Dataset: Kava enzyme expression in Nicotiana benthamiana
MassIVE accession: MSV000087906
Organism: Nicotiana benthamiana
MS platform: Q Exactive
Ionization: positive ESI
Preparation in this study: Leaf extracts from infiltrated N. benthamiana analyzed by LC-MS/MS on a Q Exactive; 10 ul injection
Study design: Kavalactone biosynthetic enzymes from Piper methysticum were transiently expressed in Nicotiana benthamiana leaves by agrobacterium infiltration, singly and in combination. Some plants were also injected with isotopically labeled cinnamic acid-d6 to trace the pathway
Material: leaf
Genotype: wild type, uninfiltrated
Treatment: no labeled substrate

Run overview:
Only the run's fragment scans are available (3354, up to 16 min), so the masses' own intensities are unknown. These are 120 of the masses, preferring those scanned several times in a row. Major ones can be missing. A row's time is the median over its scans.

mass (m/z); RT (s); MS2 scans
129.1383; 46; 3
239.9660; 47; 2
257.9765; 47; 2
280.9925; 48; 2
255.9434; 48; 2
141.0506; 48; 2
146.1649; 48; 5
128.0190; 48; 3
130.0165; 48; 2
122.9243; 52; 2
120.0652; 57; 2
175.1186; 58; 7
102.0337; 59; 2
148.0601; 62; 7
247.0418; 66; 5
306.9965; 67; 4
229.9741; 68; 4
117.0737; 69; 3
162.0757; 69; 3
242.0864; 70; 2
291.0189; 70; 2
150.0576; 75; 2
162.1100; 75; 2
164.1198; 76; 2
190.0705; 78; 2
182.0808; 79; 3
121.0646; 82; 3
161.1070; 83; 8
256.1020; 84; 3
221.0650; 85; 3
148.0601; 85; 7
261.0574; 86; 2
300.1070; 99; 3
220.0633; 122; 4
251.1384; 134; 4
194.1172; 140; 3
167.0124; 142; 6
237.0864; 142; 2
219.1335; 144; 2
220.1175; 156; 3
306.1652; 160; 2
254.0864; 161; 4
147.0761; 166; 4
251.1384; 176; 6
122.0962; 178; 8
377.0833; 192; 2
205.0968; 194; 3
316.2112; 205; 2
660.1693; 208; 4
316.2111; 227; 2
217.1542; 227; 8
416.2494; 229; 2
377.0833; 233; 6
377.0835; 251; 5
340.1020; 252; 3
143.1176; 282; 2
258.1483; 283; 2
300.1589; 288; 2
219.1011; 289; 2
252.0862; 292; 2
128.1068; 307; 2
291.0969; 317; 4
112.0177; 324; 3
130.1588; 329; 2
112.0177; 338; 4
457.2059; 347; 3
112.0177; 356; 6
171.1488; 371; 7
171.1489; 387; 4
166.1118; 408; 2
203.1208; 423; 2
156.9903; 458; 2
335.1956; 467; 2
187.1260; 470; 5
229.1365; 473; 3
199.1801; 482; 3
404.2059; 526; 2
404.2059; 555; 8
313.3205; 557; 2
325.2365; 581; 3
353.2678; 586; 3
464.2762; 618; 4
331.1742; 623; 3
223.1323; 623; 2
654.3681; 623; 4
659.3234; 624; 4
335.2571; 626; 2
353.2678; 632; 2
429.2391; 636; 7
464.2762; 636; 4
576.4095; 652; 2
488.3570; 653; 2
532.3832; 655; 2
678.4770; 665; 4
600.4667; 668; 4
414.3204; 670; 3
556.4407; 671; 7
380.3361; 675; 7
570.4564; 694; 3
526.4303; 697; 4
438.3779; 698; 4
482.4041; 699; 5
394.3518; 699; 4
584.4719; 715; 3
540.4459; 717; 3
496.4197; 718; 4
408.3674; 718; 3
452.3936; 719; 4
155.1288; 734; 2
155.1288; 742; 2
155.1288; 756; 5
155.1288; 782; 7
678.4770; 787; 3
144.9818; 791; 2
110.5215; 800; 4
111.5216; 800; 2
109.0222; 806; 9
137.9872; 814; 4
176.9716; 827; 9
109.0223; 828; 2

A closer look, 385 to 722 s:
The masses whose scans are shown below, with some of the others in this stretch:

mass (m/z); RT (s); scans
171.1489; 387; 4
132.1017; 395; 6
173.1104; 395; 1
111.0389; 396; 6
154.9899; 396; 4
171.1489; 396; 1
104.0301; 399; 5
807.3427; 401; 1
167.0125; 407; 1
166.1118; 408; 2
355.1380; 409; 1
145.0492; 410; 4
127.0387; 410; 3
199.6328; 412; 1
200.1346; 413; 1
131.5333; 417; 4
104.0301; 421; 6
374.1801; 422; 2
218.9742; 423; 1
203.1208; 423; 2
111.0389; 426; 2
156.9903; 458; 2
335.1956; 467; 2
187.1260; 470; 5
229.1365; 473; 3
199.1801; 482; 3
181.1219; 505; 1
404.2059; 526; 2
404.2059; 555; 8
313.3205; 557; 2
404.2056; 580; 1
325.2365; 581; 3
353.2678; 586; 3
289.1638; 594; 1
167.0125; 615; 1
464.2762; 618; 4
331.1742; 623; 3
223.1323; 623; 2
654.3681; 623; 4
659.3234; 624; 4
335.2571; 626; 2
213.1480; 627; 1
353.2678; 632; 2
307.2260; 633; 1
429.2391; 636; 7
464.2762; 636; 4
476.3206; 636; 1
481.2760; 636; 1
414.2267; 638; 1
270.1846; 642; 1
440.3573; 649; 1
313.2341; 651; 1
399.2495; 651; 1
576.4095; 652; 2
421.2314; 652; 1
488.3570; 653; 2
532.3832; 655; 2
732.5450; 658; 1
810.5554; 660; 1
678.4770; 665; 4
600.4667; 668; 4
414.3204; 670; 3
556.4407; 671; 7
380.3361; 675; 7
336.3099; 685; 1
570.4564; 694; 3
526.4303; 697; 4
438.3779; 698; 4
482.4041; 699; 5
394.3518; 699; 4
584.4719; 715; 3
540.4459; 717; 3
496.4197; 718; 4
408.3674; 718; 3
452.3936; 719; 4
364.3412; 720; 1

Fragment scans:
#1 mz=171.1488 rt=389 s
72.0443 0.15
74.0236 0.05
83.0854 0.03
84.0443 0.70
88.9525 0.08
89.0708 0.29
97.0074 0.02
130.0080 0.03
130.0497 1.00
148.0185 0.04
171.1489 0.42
Ion formula probably C9H19N2O+. (p = 0.81).
Peaks: m/z 171.1489 C9H19N2O+ precursor; m/z 89.0708 C3H9N2O+ loss of C6H10; m/z 84.0443 C4H6NO+ loss of C5H13N; m/z 72.0443 C3H6NO+ loss of C6H13N

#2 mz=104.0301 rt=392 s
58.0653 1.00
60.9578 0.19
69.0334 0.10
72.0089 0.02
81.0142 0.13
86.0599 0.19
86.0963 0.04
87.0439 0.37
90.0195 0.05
Formula: undetermined. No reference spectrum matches.

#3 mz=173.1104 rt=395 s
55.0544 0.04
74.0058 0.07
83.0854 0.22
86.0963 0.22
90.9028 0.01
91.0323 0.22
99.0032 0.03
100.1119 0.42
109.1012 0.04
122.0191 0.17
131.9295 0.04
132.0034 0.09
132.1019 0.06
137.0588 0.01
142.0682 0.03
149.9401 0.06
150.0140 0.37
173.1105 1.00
Likely formula C8H16N2S ([M+H]+, ion C8H17N2S+). A better scan would help confirm this. (p = 0.90).
Ranked candidates for C8H16N2S [M+H]+: 1-cyclohexyl-3-methylthiourea, CNC(=S)NC1CCCCC1 0.39; not listed 0.61
Peaks: m/z 173.1105 C8H17N2S+ precursor; m/z 142.0682 C7H12NS+ loss of CH5N; m/z 109.1012 C8H13+ loss of H4N2S; m/z 100.1119 C6H14N+ loss of C2H3NS; m/z 91.0323 C2H7N2S+ loss of C6H10; m/z 86.0963 C5H12N+ loss of C3H5NS; m/z 83.0854 C6H11+ loss of C2H6N2S; m/z 74.0058 C2H4NS+ loss of C6H13N; m/z 55.0544 C4H7+

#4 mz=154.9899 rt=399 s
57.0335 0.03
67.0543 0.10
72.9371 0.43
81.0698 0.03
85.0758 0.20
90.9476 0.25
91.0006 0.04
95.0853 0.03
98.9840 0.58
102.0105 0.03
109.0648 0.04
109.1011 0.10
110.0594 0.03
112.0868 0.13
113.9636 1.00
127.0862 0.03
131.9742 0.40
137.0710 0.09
Reads as inorganic or metal-containing ion. (p = 0.80)

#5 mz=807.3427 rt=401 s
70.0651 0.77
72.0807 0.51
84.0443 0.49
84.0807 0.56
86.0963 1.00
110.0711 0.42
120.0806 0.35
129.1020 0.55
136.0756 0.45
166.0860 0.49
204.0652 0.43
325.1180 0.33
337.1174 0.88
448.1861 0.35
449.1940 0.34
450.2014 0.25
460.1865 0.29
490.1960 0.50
Likely formula C41H50N4O13 ([M+H]+, ion C41H51N4O13+). A better scan would help confirm this. (p = 0.84).
Ranked candidates for C41H50N4O13 [M+H]+: C=CC1=C(C)C(Cc2[nH]c(C3c4[nH]c(Cc5[nH]c(C=O)c(C)c5CCOC5OC(CO)C(O)C(O)C5O)c(C)c4C(=O)C3C(=O)OC)c(CCC(=O)O)c2C)NC1=O 0.44; not listed 0.56
Peaks: m/z 490.1960 C27H28N3O6+; m/z 460.1865 C26H26N3O5+; m/z 450.2014 C25H28N3O5+; m/z 448.1861 C25H26N3O5+; m/z 337.1174 C19H17N2O4+; m/z 325.1180 C18H17N2O4+; m/z 204.0652 C11H10NO3+; m/z 166.0860 C9H12NO2+; m/z 136.0756 C8H10NO+; m/z 129.1020 C6H13N2O+; m/z 120.0806 C8H10N+; m/z 110.0711 C5H8N3+; m/z 86.0963 C5H12N+; m/z 84.0807 C5H10N+; m/z 84.0443 C4H6NO+; m/z 72.0807 C4H10N+; m/z 70.0651 C4H8N+

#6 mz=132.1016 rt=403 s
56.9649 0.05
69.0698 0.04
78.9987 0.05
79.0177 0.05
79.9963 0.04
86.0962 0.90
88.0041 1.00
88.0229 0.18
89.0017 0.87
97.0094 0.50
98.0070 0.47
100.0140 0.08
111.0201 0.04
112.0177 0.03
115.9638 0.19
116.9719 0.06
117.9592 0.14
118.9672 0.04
The ion is C6H14NO2+. Some main peaks are unassigned, so the spectrum may be mixed.

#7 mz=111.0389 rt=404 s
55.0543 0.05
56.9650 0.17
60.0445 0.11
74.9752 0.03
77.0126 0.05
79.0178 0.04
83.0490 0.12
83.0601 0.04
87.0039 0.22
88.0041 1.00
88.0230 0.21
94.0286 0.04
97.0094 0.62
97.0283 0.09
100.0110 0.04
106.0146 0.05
Fragments with one fitting formula: 60.0445 C2H6NO+. Formula: undetermined. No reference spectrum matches.

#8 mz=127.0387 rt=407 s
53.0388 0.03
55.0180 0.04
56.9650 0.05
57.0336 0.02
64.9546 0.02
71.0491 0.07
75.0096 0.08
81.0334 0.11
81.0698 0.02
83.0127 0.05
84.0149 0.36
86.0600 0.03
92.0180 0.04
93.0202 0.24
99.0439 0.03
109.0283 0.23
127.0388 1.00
The ion is C6H7O3+.

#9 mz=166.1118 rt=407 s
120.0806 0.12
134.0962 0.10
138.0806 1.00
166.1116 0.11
Mass differences fit C2H4 to 138.0806. Fragments with one fitting formula: 134.0962 C9H12N+, 120.0806 C8H10N+. Formula: undetermined. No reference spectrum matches.

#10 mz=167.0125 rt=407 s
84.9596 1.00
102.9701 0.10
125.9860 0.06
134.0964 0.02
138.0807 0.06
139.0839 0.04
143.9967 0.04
Reads as inorganic or metal-containing ion. (p = 0.80)

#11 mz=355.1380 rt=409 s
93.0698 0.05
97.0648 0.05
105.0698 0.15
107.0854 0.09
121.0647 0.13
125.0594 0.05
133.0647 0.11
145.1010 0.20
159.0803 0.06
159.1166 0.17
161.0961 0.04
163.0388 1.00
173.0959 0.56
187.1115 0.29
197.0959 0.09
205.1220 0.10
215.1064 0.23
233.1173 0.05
Likely formula C17H22O8 ([M+H]+, ion C17H23O8+). (p = 0.82).
Peaks: m/z 233.1173 C14H17O3+; m/z 215.1064 C14H15O2+; m/z 205.1220 C13H17O2+; m/z 197.0959 C14H13O+; m/z 187.1115 C13H15O+; m/z 173.0959 C12H13O+; m/z 163.0388 C9H7O3+; m/z 161.0961 C11H13O+; m/z 159.1166 C12H15+; m/z 159.0803 C11H11O+; m/z 145.1010 C11H13+; m/z 133.0647 C9H9O+; m/z 125.0594 C7H9O2+; m/z 121.0647 C8H9O+; m/z 107.0854 C8H11+; m/z 105.0698 C8H9+; m/z 97.0648 C6H9O+; m/z 93.0698 C7H9+

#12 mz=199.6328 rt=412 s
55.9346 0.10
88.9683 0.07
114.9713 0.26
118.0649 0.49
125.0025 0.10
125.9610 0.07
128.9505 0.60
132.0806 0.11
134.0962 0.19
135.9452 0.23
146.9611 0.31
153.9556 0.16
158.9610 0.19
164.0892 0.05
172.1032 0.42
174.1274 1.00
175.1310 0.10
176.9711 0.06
Formula: undetermined. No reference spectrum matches.

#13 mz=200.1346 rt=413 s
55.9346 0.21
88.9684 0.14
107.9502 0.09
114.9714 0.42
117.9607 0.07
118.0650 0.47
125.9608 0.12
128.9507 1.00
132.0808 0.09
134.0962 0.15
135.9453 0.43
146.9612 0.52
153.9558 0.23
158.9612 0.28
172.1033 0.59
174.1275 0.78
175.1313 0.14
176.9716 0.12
Mass differences fit C2H4 to 172.1033. Formula: undetermined. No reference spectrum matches.

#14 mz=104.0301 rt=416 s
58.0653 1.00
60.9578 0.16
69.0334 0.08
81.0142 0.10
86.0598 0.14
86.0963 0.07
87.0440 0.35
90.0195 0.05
Formula: undetermined. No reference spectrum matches.

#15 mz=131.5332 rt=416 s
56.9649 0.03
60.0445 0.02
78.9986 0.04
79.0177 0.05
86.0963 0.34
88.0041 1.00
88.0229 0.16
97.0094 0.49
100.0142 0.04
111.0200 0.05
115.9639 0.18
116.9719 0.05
Formula: undetermined. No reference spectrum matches.

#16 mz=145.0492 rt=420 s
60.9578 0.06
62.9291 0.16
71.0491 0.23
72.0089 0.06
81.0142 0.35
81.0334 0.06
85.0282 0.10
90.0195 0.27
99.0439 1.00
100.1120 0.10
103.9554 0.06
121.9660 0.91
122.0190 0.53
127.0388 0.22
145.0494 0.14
The ion is C6H9O4+. Some main peaks are unassigned, so the spectrum may be mixed.

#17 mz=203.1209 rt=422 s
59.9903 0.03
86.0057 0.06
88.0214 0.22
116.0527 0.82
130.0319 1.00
[M+H]+ of C9H18N2OS, probably N,N-diethylmorpholine-4-carbothioamide, CCN(CC)C(=S)N1CCOCC1. (p = 0.72).
Ranked candidates for C9H18N2OS [M+H]+: N,N-diethylmorpholine-4-carbothioamide, CCN(CC)C(=S)N1CCOCC1 0.72; not listed 0.28
Peaks: m/z 130.0319 C5H8NOS+ from *C(=S)N1CCOCC1; m/z 116.0527 C5H10NS+ from *C(=S)N(CC)CC; m/z 88.0214 C3H6NS+; m/z 86.0057 C3H4NS+

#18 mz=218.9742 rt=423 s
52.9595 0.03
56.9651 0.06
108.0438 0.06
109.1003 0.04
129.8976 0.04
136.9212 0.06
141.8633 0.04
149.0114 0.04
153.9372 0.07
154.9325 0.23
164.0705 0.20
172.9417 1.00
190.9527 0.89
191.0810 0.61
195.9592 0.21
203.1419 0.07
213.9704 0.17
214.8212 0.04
Reads as inorganic or metal-containing ion. (p = 0.80)

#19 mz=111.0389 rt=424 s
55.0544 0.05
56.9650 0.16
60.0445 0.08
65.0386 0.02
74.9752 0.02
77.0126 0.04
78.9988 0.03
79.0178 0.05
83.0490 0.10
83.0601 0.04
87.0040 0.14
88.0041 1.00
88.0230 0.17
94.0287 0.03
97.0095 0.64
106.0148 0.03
Fragments with one fitting formula: 60.0445 C2H6NO+. Formula: undetermined. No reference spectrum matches.

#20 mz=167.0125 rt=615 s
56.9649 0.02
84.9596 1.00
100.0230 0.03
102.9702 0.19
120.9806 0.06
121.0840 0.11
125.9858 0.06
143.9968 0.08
Reads as inorganic or metal-containing ion. (p = 0.80)

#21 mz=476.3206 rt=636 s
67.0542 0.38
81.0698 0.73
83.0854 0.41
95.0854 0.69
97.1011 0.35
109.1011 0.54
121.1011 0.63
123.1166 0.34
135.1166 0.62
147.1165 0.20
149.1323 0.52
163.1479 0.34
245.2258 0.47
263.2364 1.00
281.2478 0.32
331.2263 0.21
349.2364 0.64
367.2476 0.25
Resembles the [M+NH4]+ spectrum of Neodihydroprotolichesterinic acid (CC1C(=O)OC(CCCCCCCCCC(C)(C)C)C1C(=O)O, m/z 344.2795); the precursor differs by +C5H8O4. Ion C24H46NO8+, neutral C24H42O8. The link is tentative.
Peaks: m/z 349.2364 C21H33O4+; m/z 281.2478 C18H33O2+; m/z 263.2364 C18H31O+; m/z 245.2258 C18H29+; m/z 163.1479 C12H19+; m/z 149.1323 C11H17+; m/z 147.1165 C11H15+; m/z 135.1166 C10H15+; m/z 123.1166 C9H15+; m/z 121.1011 C9H13+; m/z 109.1011 C8H13+; m/z 97.1011 C7H13+; m/z 95.0854 C7H11+; m/z 83.0854 C6H11+; m/z 81.0698 C6H9+; m/z 67.0542 C5H7+

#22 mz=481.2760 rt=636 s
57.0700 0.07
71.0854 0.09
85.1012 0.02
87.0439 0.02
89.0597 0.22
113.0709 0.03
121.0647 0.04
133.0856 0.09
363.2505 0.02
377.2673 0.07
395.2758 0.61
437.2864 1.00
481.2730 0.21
Comes out with scan 21, and together they fit one molecule, C24H42O8, as [M+NH4]+ there and [M+Na]+ here. Without that clue: Mass differences fit CO2 to 437.2864, C3H2O3 to 395.2758. Tentative formulas, best first: C24H42NaO8+, score 0.58. If right, neutral C24H42O8, [M+Na]+. If C24H42NaO8+: assigned product ions: 437.2864 C23H42NaO6+, 395.2758 C21H40NaO5+, 377.2673 C23H37O4+, 133.0856 C6H13O3+, 121.0647 C8H9O+, 89.0597 C4H9O2+, 71.0854 C5H11+, 57.0700 C4H9+. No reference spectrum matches.

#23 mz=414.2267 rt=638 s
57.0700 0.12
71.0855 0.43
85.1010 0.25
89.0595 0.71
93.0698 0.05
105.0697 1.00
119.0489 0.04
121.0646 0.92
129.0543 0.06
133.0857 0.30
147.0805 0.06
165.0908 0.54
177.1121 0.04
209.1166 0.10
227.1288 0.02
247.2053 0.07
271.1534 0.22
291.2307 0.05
Ion formula probably C24H32NO5+. (p = 0.64).
Peaks: m/z 271.1534 C14H23O5+; m/z 247.2053 C17H27O+; m/z 209.1166 C12H17O3+; m/z 165.0908 C10H13O2+; m/z 147.0805 C10H11O+; m/z 129.0543 C6H9O3+; m/z 121.0646 C8H9O+; m/z 105.0697 C8H9+; m/z 93.0698 C7H9+; m/z 85.1010 C6H13+; m/z 71.0855 C5H11+; m/z 57.0700 C4H9+

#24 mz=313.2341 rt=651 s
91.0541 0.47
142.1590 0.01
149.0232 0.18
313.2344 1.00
Likely formula C16H34O4 ([M+Na]+, ion C16H34NaO4+). (p = 0.93). Likely class: Organooxygen compounds. Another ion of the same compound would help confirm this.
Peaks: m/z 313.2344 C16H34NaO4+ precursor; m/z 91.0541 C7H7+

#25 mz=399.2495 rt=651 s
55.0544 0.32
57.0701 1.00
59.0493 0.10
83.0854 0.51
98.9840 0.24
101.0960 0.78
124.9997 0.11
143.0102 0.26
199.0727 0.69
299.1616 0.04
Level 2: Tri(butoxyethyl)phosphate | C18H39O7P | [M+H]+ | CCCCOCCOP(=O)(OCCOCCCC)OCCOCCCC.
Peaks: m/z 299.1616 C12H28O6P+; m/z 199.0727 C6H16O5P+; m/z 143.0102 C2H8O5P+; m/z 124.9997 C2H6O4P+; m/z 101.0960 C6H13O+; m/z 98.9840 H4O4P+; m/z 83.0854 C6H11+; m/z 59.0493 C3H7O+; m/z 57.0701 C4H9+; m/z 55.0544 C4H7+

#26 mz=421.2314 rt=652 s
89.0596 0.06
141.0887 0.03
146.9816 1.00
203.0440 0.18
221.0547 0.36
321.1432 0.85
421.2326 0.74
Elutes with scan 25, and together they fit one molecule, C18H39O7P, as [M+H]+ there and [M+Na]+ here. The ion is then C18H39NaO7P+.
Ranked candidates for C18H39O7P [M+Na]+: Tri(butoxyethyl)phosphate, CCCCOCCOP(=O)(OCCOCCCC)OCCOCCCC 0.17; not listed 0.83
Peaks: m/z 421.2326 C18H39NaO7P+ precursor; m/z 321.1432 C12H27NaO6P+; m/z 221.0547 C6H15NaO5P+; m/z 203.0440 C6H13NaO4P+; m/z 146.9816 C2H5NaO4P+; m/z 89.0596 C4H9O2+

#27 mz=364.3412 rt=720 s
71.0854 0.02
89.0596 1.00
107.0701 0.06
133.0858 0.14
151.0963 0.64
[M+NH4]+ of C20H42O4; a weak lead is 2-[2-(2-tetradecoxyethoxy)ethoxy]ethanol, CCCCCCCCCCCCCCOCCOCCOCCO or something close to it. (p = 0.60). Likely class: Organooxygen compounds.
Peaks: m/z 151.0963 C6H15O4+; m/z 107.0701 C4H11O3+

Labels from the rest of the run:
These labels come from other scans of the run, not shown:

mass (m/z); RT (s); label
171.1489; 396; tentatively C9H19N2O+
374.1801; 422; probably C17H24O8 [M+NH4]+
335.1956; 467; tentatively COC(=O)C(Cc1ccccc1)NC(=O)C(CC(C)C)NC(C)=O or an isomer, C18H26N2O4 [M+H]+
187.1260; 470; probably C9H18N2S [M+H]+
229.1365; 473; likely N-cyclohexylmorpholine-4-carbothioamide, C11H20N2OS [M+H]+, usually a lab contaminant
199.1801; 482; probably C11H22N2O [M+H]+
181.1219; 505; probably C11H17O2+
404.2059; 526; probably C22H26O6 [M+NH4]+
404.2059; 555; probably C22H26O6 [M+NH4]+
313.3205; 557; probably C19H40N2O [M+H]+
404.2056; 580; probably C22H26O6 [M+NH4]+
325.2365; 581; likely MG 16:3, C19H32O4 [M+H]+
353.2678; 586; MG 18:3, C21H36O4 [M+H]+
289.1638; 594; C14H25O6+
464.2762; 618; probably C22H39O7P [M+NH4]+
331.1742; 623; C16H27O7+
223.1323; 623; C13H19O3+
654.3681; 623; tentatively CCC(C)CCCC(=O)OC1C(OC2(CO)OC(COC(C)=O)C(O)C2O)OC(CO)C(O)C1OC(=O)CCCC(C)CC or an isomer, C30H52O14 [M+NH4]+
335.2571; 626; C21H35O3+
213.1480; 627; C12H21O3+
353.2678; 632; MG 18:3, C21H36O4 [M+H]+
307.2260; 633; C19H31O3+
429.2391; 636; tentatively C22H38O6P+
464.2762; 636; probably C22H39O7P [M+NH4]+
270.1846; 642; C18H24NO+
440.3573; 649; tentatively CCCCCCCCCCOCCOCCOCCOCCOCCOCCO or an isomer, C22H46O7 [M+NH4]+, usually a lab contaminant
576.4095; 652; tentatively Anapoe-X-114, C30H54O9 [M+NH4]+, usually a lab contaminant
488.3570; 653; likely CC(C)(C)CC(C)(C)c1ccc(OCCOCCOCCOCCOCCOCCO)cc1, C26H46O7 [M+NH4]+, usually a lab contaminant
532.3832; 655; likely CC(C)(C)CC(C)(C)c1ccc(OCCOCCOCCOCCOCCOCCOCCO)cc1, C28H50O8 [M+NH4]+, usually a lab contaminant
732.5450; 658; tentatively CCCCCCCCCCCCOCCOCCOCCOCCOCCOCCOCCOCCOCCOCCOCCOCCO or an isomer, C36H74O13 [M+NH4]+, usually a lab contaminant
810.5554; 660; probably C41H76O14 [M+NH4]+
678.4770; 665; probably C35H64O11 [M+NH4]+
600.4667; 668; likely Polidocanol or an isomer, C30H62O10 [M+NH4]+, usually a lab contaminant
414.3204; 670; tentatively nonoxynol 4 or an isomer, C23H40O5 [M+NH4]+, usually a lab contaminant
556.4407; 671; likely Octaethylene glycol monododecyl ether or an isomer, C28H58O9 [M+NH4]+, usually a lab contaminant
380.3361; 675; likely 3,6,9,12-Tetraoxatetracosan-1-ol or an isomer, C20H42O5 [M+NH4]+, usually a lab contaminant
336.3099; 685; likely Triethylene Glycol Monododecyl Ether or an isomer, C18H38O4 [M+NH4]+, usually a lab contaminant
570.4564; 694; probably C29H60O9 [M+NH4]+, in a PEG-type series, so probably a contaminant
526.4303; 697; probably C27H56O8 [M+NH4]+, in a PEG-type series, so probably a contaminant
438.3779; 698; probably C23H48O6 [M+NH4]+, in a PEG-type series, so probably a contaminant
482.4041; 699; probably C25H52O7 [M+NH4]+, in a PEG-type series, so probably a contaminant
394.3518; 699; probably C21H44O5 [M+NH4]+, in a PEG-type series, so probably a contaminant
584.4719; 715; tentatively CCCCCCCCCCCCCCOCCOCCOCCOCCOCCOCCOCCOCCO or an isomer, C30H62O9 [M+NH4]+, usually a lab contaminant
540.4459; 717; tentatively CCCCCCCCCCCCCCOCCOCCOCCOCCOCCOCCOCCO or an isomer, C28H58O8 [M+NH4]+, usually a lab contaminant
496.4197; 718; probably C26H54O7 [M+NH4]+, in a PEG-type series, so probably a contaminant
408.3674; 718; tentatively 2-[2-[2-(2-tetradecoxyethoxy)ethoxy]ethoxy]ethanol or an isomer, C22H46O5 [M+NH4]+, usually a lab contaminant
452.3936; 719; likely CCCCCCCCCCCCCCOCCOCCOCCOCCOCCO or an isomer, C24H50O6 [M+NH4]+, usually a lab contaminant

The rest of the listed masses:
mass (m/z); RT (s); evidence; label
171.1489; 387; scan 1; tentatively C9H19N2O+
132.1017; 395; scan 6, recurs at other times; probably C6H14NO2+ (the spectrum may be mixed) (perhaps background, or a peak's tail)
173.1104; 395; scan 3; probably C8H16N2S [M+H]+
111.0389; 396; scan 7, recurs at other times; unknown (perhaps background, or a peak's tail)
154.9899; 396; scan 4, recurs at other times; probably an inorganic or metal-containing ion (perhaps background, or a peak's tail)
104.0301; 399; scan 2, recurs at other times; unknown (perhaps background, or a peak's tail)
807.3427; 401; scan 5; probably C41H50N4O13 [M+H]+
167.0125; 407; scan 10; probably an inorganic or metal-containing ion
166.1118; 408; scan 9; unknown
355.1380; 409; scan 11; probably C17H22O8 [M+H]+
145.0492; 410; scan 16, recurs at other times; probably C6H9O4+ (the spectrum may be mixed) (perhaps background, or a peak's tail)
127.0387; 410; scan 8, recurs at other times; probably C6H7O3+ (perhaps background, or a peak's tail)
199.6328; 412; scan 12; unknown
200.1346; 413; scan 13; unknown
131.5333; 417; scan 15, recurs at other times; unknown (perhaps background, or a peak's tail)
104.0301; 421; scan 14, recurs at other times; unknown (perhaps background, or a peak's tail)
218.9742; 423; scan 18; probably an inorganic or metal-containing ion
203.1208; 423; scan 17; likely N,N-diethylmorpholine-4-carbothioamide, C9H18N2OS [M+H]+, usually a lab contaminant
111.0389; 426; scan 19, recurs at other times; unknown (perhaps background, or a peak's tail)
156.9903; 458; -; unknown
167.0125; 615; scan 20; probably an inorganic or metal-containing ion
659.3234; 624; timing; probably [M+Na]+ of the molecule that gives 654.3681 (C30H52O14)
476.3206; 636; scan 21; probably C24H42O8 [M+NH4]+
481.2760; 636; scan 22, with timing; probably [M+Na]+ of the molecule that gives 476.3206 (C24H42O8)
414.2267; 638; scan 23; tentatively C24H32NO5+
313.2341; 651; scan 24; probably C16H34O4 [M+Na]+
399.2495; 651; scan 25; putatively Tri(butoxyethyl)phosphate, C18H39O7P [M+H]+, usually a lab contaminant
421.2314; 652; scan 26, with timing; probably [M+Na]+ of the molecule that gives 399.2495 (putatively Tri(butoxyethyl)phosphate), usually a lab contaminant
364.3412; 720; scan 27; tentatively 2-[2-(2-tetradecoxyethoxy)ethoxy]ethanol or an isomer, C20H42O4 [M+NH4]+, usually a lab contaminant

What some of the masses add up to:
- At 623 s, 2 masses probably come from one molecule, tentatively CCC(C)CCCC(=O)OC1C(OC2(CO)OC(COC(C)=O)C(O)C2O)OC(CO)C(O)C1OC(=O)CCCC(C)CC or an isomer (C30H52O14): 654.3681 [M+NH4]+ and 659.3234 [M+Na]+.
- At 636 s, 2 masses probably come from one molecule, C24H42O8: 476.3206 [M+NH4]+ and 481.2760 [M+Na]+.
- At 651 s, 2 masses probably come from one molecule, putatively Tri(butoxyethyl)phosphate (C18H39O7P), usually a lab contaminant: 399.2495 [M+H]+ and 421.2314 [M+Na]+.